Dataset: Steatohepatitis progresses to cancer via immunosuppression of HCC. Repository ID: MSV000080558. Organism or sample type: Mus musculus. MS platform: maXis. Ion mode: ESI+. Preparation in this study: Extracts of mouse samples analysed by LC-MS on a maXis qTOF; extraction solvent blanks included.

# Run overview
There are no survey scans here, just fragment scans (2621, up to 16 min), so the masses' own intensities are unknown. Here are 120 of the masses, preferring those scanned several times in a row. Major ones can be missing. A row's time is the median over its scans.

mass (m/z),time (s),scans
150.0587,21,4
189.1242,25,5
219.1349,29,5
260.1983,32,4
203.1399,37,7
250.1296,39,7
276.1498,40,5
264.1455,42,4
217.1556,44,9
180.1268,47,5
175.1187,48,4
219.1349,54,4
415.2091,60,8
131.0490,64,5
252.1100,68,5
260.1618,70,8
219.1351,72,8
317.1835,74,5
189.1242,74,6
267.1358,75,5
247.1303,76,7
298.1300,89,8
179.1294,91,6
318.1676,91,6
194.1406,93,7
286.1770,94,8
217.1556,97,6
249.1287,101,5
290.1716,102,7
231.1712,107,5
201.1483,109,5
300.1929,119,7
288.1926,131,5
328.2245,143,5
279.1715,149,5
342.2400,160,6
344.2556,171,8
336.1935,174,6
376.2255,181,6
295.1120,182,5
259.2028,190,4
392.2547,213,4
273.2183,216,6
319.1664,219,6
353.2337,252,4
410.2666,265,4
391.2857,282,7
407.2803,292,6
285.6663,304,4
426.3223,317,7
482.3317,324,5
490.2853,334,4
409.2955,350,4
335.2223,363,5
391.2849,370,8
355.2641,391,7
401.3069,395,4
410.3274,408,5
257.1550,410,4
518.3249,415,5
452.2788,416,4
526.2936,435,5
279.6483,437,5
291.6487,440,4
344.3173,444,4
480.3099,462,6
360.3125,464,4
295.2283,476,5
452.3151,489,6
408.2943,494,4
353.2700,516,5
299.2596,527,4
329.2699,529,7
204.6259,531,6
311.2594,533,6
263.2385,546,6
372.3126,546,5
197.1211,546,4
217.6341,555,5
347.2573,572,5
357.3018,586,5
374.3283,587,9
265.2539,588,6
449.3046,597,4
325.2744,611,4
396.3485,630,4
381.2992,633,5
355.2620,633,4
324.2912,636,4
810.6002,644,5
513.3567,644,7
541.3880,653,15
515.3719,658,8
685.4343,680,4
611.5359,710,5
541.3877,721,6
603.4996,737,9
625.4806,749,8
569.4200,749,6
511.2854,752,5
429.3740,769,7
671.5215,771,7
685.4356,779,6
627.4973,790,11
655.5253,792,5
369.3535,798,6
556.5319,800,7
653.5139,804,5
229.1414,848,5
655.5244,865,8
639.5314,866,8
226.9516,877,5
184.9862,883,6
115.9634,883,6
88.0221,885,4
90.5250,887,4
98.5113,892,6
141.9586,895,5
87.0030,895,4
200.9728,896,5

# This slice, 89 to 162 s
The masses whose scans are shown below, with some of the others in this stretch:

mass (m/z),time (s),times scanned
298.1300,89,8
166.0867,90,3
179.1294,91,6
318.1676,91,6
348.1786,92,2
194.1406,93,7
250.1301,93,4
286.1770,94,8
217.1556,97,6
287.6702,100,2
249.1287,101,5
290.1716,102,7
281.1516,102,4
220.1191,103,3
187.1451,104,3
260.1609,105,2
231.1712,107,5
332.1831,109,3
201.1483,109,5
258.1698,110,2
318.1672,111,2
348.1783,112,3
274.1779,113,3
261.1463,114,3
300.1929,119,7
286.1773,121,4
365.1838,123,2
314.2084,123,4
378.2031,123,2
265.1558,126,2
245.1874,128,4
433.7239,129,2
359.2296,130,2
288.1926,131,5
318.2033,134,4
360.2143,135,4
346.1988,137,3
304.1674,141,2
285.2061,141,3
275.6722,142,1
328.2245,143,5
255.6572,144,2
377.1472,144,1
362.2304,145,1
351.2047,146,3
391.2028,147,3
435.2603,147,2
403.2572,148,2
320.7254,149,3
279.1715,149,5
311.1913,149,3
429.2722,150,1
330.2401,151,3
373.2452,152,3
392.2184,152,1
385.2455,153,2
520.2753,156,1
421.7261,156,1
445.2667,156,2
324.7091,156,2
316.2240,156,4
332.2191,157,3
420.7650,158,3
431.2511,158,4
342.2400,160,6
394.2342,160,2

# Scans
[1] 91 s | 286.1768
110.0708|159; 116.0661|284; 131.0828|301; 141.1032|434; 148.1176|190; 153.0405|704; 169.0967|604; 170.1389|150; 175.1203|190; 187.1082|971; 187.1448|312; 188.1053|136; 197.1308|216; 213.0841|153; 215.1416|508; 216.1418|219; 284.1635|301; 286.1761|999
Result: Ion formula probably C13H24N3O4+. A better scan would help confirm this.

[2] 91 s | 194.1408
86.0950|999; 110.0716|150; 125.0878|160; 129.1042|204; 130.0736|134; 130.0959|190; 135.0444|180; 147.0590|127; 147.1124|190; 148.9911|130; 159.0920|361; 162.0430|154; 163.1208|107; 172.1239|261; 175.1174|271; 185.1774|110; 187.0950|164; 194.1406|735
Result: No annotation.

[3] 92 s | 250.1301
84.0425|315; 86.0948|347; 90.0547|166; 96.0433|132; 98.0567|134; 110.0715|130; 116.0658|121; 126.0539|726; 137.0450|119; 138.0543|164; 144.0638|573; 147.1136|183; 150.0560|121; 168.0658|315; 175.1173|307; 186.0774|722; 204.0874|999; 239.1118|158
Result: Composition C10H20NO6+; not identified further. A better scan would help confirm this.

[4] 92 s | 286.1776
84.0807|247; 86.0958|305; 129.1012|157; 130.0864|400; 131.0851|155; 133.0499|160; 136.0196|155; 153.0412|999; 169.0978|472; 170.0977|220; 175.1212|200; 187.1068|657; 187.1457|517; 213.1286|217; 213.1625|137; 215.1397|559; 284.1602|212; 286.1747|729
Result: Ion formula probably C13H24N3O4+. A better scan would help confirm this. (p = 0.66).
Candidates for C13H23N3O4 [M+H]+, with the chance of each: Ala-Pro-Val, CC(N)C(=O)N1CCCC1C(=O)NC(C(=O)O)C(C)C 41%; none of these 59%
Peak assignments: 84.0807 C5H10N+; 86.0958 C5H12N+; 130.0864 C6H12NO2+ (loss of C7H12N2O2); 131.0851 C10H11+; 133.0499 C5H9O4+ (loss of C8H15N3); 153.0412 C7H7NO3+•; 169.0978 C8H13N2O2+ (loss of C5H11NO2); 187.1068 C8H15N2O3+ (loss of C5H9NO); 215.1397 C10H19N2O3+ (loss of C3H5NO); 286.1747 C13H24N3O4+ precursor

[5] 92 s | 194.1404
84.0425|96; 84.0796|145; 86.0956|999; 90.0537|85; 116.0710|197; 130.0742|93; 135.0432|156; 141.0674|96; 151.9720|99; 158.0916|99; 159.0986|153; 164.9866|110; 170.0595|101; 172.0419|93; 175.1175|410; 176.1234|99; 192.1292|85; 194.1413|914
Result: Fragments with one fitting formula: 86.0956 C5H12N+. Commonly read as 86.0956 (leucine or isoleucine immonium), though other structures fit.

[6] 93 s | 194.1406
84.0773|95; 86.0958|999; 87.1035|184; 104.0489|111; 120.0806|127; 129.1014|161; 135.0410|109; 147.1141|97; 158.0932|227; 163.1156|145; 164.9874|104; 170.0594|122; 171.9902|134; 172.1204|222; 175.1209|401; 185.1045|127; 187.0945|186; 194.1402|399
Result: Fragments with one fitting formula: 120.0806 C8H10N+, 86.0958 C5H12N+. Commonly read as 86.0958 (leucine or isoleucine immonium), though other structures fit.

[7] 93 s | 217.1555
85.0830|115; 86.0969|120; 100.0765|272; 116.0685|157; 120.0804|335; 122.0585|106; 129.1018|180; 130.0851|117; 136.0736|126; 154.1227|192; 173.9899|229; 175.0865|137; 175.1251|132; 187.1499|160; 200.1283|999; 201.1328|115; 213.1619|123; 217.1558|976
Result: Likely formula C10H20N2O3 ([M+H]+, ion C10H21N2O3+). (p = 0.80).
Peak assignments: 86.0969 C5H12N+ (loss of C5H9NO3); 100.0765 C5H10NO+ (loss of C5H11NO2); 120.0804 C8H10N+; 129.1018 C6H13N2O+ (loss of C4H8O2); 154.1227 C9H16NO+ (loss of CH5NO2); 200.1283 C10H18NO3+ (loss of NH3); 217.1558 C10H21N2O3+ precursor

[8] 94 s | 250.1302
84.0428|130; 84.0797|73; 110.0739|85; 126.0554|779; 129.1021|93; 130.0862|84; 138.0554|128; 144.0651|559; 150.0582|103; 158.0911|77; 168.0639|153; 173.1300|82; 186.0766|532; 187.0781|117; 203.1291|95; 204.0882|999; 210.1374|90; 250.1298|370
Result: Likely formula C10H19NO6 ([M+H]+, ion C10H20NO6+). A better scan would help confirm this. (p = 0.76).
Candidates for C10H19NO6 [M+H]+, with the chance of each: COC1OC(CO)C(O)C(OC)C1NC(C)=O 15%; CCOC1OC(CO)C(O)C(O)C1NC(C)=O 9%; none of these 76%
Peak assignments: 126.0554 C6H8NO2+; 130.0862 C6H12NO2+ (loss of C4H8O4); 138.0554 C7H8NO2+; 144.0651 C6H10NO3+ (loss of C4H10O3); 186.0766 C8H12NO4+; 250.1298 C10H20NO6+ precursor

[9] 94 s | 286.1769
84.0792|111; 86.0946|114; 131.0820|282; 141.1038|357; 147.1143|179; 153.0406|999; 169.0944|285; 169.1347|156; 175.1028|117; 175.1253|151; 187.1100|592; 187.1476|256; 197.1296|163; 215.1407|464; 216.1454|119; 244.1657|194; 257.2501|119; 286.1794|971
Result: Neutral losses: C2H2O to 244.1657.

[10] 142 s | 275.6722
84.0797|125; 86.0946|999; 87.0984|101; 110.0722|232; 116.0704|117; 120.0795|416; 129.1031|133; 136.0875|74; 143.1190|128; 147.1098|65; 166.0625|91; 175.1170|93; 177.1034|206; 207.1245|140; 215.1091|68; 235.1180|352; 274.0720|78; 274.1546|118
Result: No annotation.

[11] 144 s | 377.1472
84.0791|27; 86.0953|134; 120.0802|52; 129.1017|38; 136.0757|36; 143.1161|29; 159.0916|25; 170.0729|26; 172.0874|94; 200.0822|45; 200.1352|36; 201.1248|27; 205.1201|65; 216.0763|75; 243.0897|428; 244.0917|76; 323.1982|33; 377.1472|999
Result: Likely Riboflavin, Cc1cc2nc3c(=O)[nH]c(=O)nc-3n(CC(O)C(O)C(O)CO)c2cc1C (C17H20N4O6, [M+H]+). (p = 0.82). Likely class: Pteridines and derivatives.
Candidates for C17H20N4O6 [M+H]+, with the chance of each: Riboflavin, Cc1cc2nc3c(=O)[nH]c(=O)nc-3n(CC(O)C(O)C(O)CO)c2cc1C 82%; none of these 18%
Peak assignments: 120.0802 C8H10N+; 129.1017 C6H13N2O+; 136.0757 C8H10NO+; 159.0916 C10H11N2+; 172.0874 C10H10N3+; 200.0822 C11H10N3O+ (loss of C6H11NO5); 205.1201 C11H15N3O+•; 216.0763 C11H10N3O2+ (loss of C6H11NO4); 243.0897 C14H13NO3+•; 377.1472 C17H21N4O6+ precursor

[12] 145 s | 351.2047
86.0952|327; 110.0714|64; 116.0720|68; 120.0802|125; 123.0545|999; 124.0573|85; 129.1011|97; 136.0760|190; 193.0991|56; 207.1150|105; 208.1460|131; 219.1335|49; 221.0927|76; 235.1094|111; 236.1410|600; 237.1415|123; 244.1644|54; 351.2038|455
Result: Ion formula probably C17H27N4O4+. (p = 0.54).
Peak assignments: 110.0714 C5H8N3+; 120.0802 C8H10N+; 123.0545 C6H7N2O+; 136.0760 C8H10NO+; 208.1460 C13H20O2+•; 219.1335 C9H19N2O4+ (loss of C8H8N2); 221.0927 C11H13N2O3+ (loss of C6H14N2O); 235.1094 C15H13N3+•; 236.1410 C14H20O3+•; 244.1644 C11H22N3O3+ (loss of C6H5NO); 351.2038 C17H27N4O4+ precursor

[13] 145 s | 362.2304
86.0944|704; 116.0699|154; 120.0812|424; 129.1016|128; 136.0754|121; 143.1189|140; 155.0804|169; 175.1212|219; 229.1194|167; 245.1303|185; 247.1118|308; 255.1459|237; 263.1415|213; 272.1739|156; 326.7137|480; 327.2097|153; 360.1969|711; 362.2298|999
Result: Fragments with one fitting formula: 120.0812 C8H10N+, 116.0699 C5H10NO2+. Commonly read as 120.0812 (phenylalanine immonium), though other structures fit.

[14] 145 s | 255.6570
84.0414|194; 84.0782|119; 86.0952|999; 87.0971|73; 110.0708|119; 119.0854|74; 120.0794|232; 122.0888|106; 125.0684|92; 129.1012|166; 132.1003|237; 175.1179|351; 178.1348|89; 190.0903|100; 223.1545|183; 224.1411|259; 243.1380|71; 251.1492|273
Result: No annotation.

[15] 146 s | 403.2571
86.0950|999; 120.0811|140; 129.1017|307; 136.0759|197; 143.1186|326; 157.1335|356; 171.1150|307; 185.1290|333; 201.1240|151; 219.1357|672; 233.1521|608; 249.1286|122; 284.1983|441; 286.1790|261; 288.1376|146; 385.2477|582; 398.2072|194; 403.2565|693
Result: Likely formula C18H34N4O6 ([M+H]+, ion C18H35N4O6+). (p = 0.95).
Peak assignments: 120.0811 C8H10N+; 129.1017 C6H13N2O+; 136.0759 C8H10NO+; 143.1186 C7H15N2O+; 157.1335 C8H17N2O+; 185.1290 C9H17N2O2+; 201.1240 C9H17N2O3+; 219.1357 C12H17N3O+•; 233.1521 C15H21O2+; 403.2565 C18H35N4O6+ precursor

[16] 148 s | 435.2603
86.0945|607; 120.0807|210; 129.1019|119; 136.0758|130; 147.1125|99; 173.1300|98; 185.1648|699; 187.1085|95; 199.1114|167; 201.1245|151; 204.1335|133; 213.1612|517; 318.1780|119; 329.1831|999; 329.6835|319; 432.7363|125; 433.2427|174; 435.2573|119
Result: Fragments with one fitting formula: 147.1125 C6H15N2O2+, 120.0807 C8H10N+. Commonly read as 120.0807 (phenylalanine immonium), though other structures fit.

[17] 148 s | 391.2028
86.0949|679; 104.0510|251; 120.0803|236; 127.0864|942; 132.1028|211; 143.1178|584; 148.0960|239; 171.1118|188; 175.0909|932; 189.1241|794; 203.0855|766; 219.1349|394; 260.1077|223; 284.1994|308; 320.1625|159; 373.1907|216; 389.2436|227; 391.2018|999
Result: Likely formula C16H30N4O5S ([M+H]+, ion C16H31N4O5S+). (p = 0.77).
Candidates for C16H30N4O5S [M+H]+, with the chance of each: CCC(C)C(NC(=O)CNC(=O)C(CCSC)NC(=O)C(C)N)C(=O)O (in silico) 6%; CCC(C)C(NC(=O)CNC(=O)C(CCSC)NC(=O)CCN)C(=O)O 6%; none of these 88%
Peak assignments: 120.0803 C8H10N+; 127.0864 C6H11N2O+; 132.1028 C6H14NO2+; 143.1178 C7H15N2O+; 148.0960 C6H14NO3+; 171.1118 C8H15N2O2+; 175.0909 C7H15N2OS+; 189.1241 C8H17N2O3+; 219.1349 C9H19N2O4+ (loss of C7H12N2OS); 320.1625 C13H26N3O4S+ (loss of C3H5NO); 373.1907 C16H29N4O4S+ (loss of H2O); 391.2018 C16H31N4O5S+ precursor

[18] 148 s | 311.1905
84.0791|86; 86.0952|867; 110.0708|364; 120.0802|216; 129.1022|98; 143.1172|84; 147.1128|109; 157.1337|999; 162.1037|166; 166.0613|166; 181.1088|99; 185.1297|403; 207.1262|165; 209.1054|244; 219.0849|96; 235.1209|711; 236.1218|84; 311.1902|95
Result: Fragments with one fitting formula: 157.1337 C8H17N2O+, 147.1128 C6H15N2O2+, 120.0802 C8H10N+, 110.0708 C5H8N3+. Commonly read as 120.0802 (phenylalanine immonium), 110.0708 (histidine immonium), though other structures fit.

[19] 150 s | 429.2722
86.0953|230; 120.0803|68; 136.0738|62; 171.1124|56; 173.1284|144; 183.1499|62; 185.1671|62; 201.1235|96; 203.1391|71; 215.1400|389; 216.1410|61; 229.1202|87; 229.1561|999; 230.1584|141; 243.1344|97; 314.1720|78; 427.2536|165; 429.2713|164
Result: Likely formula C20H36N4O6 ([M+H]+, ion C20H37N4O6+). (p = 0.78).
Peak assignments: 120.0803 C8H10N+; 171.1124 C8H15N2O2+; 173.1284 C8H17N2O2+; 183.1499 C10H19N2O+; 201.1235 C9H17N2O3+; 203.1391 C9H19N2O3+; 215.1400 C10H19N2O3+; 229.1561 C11H21N2O3+; 243.1344 C11H19N2O4+ (loss of C9H18N2O2); 314.1720 C14H24N3O5+ (loss of C6H13NO); 429.2713 C20H37N4O6+ precursor

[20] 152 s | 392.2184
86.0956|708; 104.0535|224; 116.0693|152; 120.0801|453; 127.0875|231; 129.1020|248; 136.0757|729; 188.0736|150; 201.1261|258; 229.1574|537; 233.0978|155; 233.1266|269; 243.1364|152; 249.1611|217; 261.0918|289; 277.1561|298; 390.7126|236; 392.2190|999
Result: Ion formula probably C20H30N3O5+. (p = 0.55).
Candidates for C20H29N3O5 [M+H]+, with the chance of each: Tyr-Pro-Ile, CCC(C)C(NC(=O)C1CCCN1C(=O)C(N)Cc1ccc(O)cc1)C(=O)O 15%; Leu-Tyr-Pro, CC(C)CC(N)C(=O)NC(Cc1ccc(O)cc1)C(=O)N1CCCC1C(=O)O 10%; Tyr-Pro-Leu, CC(C)CC(NC(=O)C1CCCN1C(=O)C(N)Cc1ccc(O)cc1)C(=O)O 4%; Tyr-Leu-Pro, CC(C)CC(NC(=O)C(N)Cc1ccc(O)cc1)C(=O)N1CCCC1C(=O)O 4%; Ile-Tyr-Pro, CCC(C)C(N)C(=O)NC(Cc1ccc(O)cc1)C(=O)N1CCCC1C(=O)O 4%; none of these 63%
Peak assignments: 86.0956 C5H12N+; 120.0801 C8H10N+; 127.0875 C6H11N2O+; 129.1020 C6H13N2O+; 136.0757 C8H10NO+; 249.1611 C14H21N2O2+ (loss of C6H9NO3); 277.1561 C15H21N2O3+ (loss of C5H9NO2); 392.2190 C20H30N3O5+ precursor

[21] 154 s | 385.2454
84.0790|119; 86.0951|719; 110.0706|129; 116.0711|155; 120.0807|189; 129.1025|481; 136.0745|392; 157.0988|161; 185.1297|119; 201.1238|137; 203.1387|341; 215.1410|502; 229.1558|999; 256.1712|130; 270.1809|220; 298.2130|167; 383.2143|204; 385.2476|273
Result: Likely formula C18H32N4O5 ([M+H]+, ion C18H33N4O5+). (p = 0.89).
Peak assignments: 110.0706 C5H8N3+; 116.0711 C5H10NO2+; 120.0807 C8H10N+; 129.1025 C6H13N2O+; 136.0745 C6H8N4+•; 201.1238 C9H17N2O3+ (loss of C9H16N2O2); 203.1387 C9H19N2O3+ (loss of C9H14N2O2); 229.1558 C11H21N2O3+ (loss of C7H12N2O2); 270.1809 C13H24N3O3+ (loss of C5H9NO2); 298.2130 C15H28N3O3+ (loss of C3H5NO2); 385.2476 C18H33N4O5+ precursor

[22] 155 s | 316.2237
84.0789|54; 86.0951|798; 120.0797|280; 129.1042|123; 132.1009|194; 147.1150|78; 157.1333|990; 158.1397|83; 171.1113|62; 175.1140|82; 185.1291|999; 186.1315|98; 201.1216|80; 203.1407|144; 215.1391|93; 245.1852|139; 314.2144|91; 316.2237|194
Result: Likely formula C15H29N3O4 ([M+H]+, ion C15H30N3O4+). A better scan would help confirm this. (p = 0.74).
Candidates for C15H29N3O4 [M+H]+, with the chance of each: Leu-Ala-Leu, CC(C)CC(N)C(=O)NC(C)C(=O)NC(CC(C)C)C(=O)O 11%; Ala-Ile-Ile, CCC(C)C(NC(=O)C(NC(=O)C(C)N)C(C)CC)C(=O)O 5%; Ala-Leu-Leu, CC(C)CC(NC(=O)C(CC(C)C)NC(=O)C(C)N)C(=O)O 4%; Ala-Ile-Leu, CCC(C)C(NC(=O)C(C)N)C(=O)NC(CC(C)C)C(=O)O 3%; Ala-Leu-Ile, CCC(C)C(NC(=O)C(CC(C)C)NC(=O)C(C)N)C(=O)O 3%; none of these 74%
Peak assignments: 132.1009 C6H14NO2+ (loss of C9H16N2O2); 157.1333 C8H17N2O+ (loss of C7H13NO3); 185.1291 C9H17N2O2+ (loss of C6H13NO2); 203.1407 C12H17N3+•; 215.1391 C10H19N2O3+ (loss of C5H11NO); 245.1852 C12H25N2O3+ (loss of C3H5NO); 316.2237 C15H30N3O4+ precursor

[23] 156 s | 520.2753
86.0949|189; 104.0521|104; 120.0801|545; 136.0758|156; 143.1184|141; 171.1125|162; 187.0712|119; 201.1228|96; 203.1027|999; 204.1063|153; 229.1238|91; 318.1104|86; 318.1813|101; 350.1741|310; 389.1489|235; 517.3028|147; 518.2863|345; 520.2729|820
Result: Ion formula probably C25H38N5O7+. (p = 0.54).
Peak assignments: 120.0801 C8H10N+; 136.0758 C8H10NO+; 143.1184 C7H15N2O+; 171.1125 C8H15N2O2+; 187.0712 C7H11N2O4+; 201.1228 C9H17N2O3+; 203.1027 C8H15N2O4+; 318.1813 C17H24N3O3+; 350.1741 C22H24NO3+; 389.1489 C20H23NO7+•; 520.2729 C25H38N5O7+ precursor

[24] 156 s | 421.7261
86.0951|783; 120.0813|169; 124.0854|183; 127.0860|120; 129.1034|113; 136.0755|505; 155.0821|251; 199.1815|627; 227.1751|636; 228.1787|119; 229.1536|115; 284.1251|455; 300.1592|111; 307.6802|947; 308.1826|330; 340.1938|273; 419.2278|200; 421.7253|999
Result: Fragments with one fitting formula: 120.0813 C8H10N+. Commonly read as 120.0813 (phenylalanine immonium), though other structures fit.

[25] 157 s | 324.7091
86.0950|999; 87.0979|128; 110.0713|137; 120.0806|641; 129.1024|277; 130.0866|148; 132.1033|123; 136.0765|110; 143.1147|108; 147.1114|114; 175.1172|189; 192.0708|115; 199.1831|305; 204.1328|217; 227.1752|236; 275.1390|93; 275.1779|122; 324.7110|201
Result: Fragments with one fitting formula: 120.0806 C8H10N+. Commonly read as 120.0806 (phenylalanine immonium), though other structures fit.

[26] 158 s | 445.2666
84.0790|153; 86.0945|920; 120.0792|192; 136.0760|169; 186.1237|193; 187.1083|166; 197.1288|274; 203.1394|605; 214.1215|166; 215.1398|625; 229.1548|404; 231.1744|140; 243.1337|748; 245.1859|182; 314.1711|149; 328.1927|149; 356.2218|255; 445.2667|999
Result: Likely formula C20H36N4O7 ([M+H]+, ion C20H37N4O7+). (p = 0.94).
Peak assignments: 136.0760 C8H10NO+; 186.1237 C8H16N3O2+; 187.1083 C8H15N2O3+; 197.1288 C10H17N2O2+; 203.1394 C9H19N2O3+; 215.1398 C10H19N2O3+; 229.1548 C11H21N2O3+; 231.1744 C16H23O+; 243.1337 C11H19N2O4+; 245.1859 C12H25N2O3+; 314.1711 C14H24N3O5+ (loss of C6H13NO2); 356.2218 C20H28N4O2+•; 445.2667 C20H37N4O7+ precursor

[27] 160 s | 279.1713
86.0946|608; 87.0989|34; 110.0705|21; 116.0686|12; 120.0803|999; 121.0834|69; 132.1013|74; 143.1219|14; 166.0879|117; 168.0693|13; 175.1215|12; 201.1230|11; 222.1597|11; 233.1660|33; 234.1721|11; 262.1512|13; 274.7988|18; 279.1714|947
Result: Likely formula C15H22N2O3 ([M+H]+, ion C15H23N2O3+). (p = 0.87). Likely class: Carboxylic acids and derivatives. A better scan would help confirm this.
Candidates for C15H22N2O3 [M+H]+, with the chance of each: H-Leu-Phe-OH, CC(C)CC(N)C(=O)NC(Cc1ccccc1)C(=O)O 18%; none of these 82%
Peak assignments: 120.0803 C8H10N+ (loss of C7H13NO3); 132.1013 C6H14NO2+ (loss of C9H9NO); 279.1714 C15H23N2O3+ precursor

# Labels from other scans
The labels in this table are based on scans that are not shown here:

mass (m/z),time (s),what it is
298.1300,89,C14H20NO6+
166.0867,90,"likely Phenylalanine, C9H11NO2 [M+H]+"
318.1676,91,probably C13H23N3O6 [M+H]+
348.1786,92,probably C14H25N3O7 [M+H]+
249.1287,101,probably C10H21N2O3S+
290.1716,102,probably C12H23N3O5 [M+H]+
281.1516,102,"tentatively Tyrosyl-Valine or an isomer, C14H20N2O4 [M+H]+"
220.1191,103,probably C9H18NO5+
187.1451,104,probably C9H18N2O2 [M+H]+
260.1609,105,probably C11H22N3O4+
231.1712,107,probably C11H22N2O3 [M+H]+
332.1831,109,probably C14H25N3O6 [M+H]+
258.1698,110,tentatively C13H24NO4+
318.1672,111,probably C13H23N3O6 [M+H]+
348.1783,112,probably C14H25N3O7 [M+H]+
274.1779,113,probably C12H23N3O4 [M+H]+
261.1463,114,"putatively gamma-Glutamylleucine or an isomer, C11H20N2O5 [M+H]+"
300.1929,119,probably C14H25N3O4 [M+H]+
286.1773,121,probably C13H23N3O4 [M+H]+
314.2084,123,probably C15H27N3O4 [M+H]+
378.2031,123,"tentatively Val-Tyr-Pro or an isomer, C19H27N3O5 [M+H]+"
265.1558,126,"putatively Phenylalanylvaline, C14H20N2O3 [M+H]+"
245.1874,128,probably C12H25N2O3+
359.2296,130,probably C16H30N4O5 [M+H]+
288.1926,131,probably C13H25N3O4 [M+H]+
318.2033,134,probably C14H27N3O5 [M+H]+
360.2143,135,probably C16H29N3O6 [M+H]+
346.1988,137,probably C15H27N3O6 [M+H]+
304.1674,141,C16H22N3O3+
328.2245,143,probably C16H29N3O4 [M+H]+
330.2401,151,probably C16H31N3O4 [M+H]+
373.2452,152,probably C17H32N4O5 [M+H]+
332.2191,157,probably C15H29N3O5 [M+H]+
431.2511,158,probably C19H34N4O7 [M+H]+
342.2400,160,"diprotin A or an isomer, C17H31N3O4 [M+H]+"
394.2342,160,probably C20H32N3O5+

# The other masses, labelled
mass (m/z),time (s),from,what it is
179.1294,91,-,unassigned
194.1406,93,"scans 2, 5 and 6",unassigned
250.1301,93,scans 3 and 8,probably C10H19NO6 [M+H]+
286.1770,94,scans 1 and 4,tentatively C13H24N3O4+
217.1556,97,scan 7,probably C10H20N2O3 [M+H]+
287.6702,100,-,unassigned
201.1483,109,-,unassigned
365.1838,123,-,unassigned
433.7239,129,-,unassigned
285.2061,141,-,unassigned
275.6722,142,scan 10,unassigned
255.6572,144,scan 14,unassigned
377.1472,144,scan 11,"likely Riboflavin, C17H20N4O6 [M+H]+"
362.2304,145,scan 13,unassigned
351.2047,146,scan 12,tentatively C17H27N4O4+
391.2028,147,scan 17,probably C16H30N4O5S [M+H]+
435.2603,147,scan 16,unassigned
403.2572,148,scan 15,probably C18H34N4O6 [M+H]+
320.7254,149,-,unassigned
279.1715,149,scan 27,probably C15H22N2O3 [M+H]+
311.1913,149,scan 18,unassigned
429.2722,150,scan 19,probably C20H36N4O6 [M+H]+
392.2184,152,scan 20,tentatively C20H30N3O5+
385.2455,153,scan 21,probably C18H32N4O5 [M+H]+
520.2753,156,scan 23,tentatively C25H38N5O7+
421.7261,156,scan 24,unassigned
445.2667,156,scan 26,probably C20H36N4O7 [M+H]+
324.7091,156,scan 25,unassigned
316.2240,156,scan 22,probably C15H29N3O4 [M+H]+
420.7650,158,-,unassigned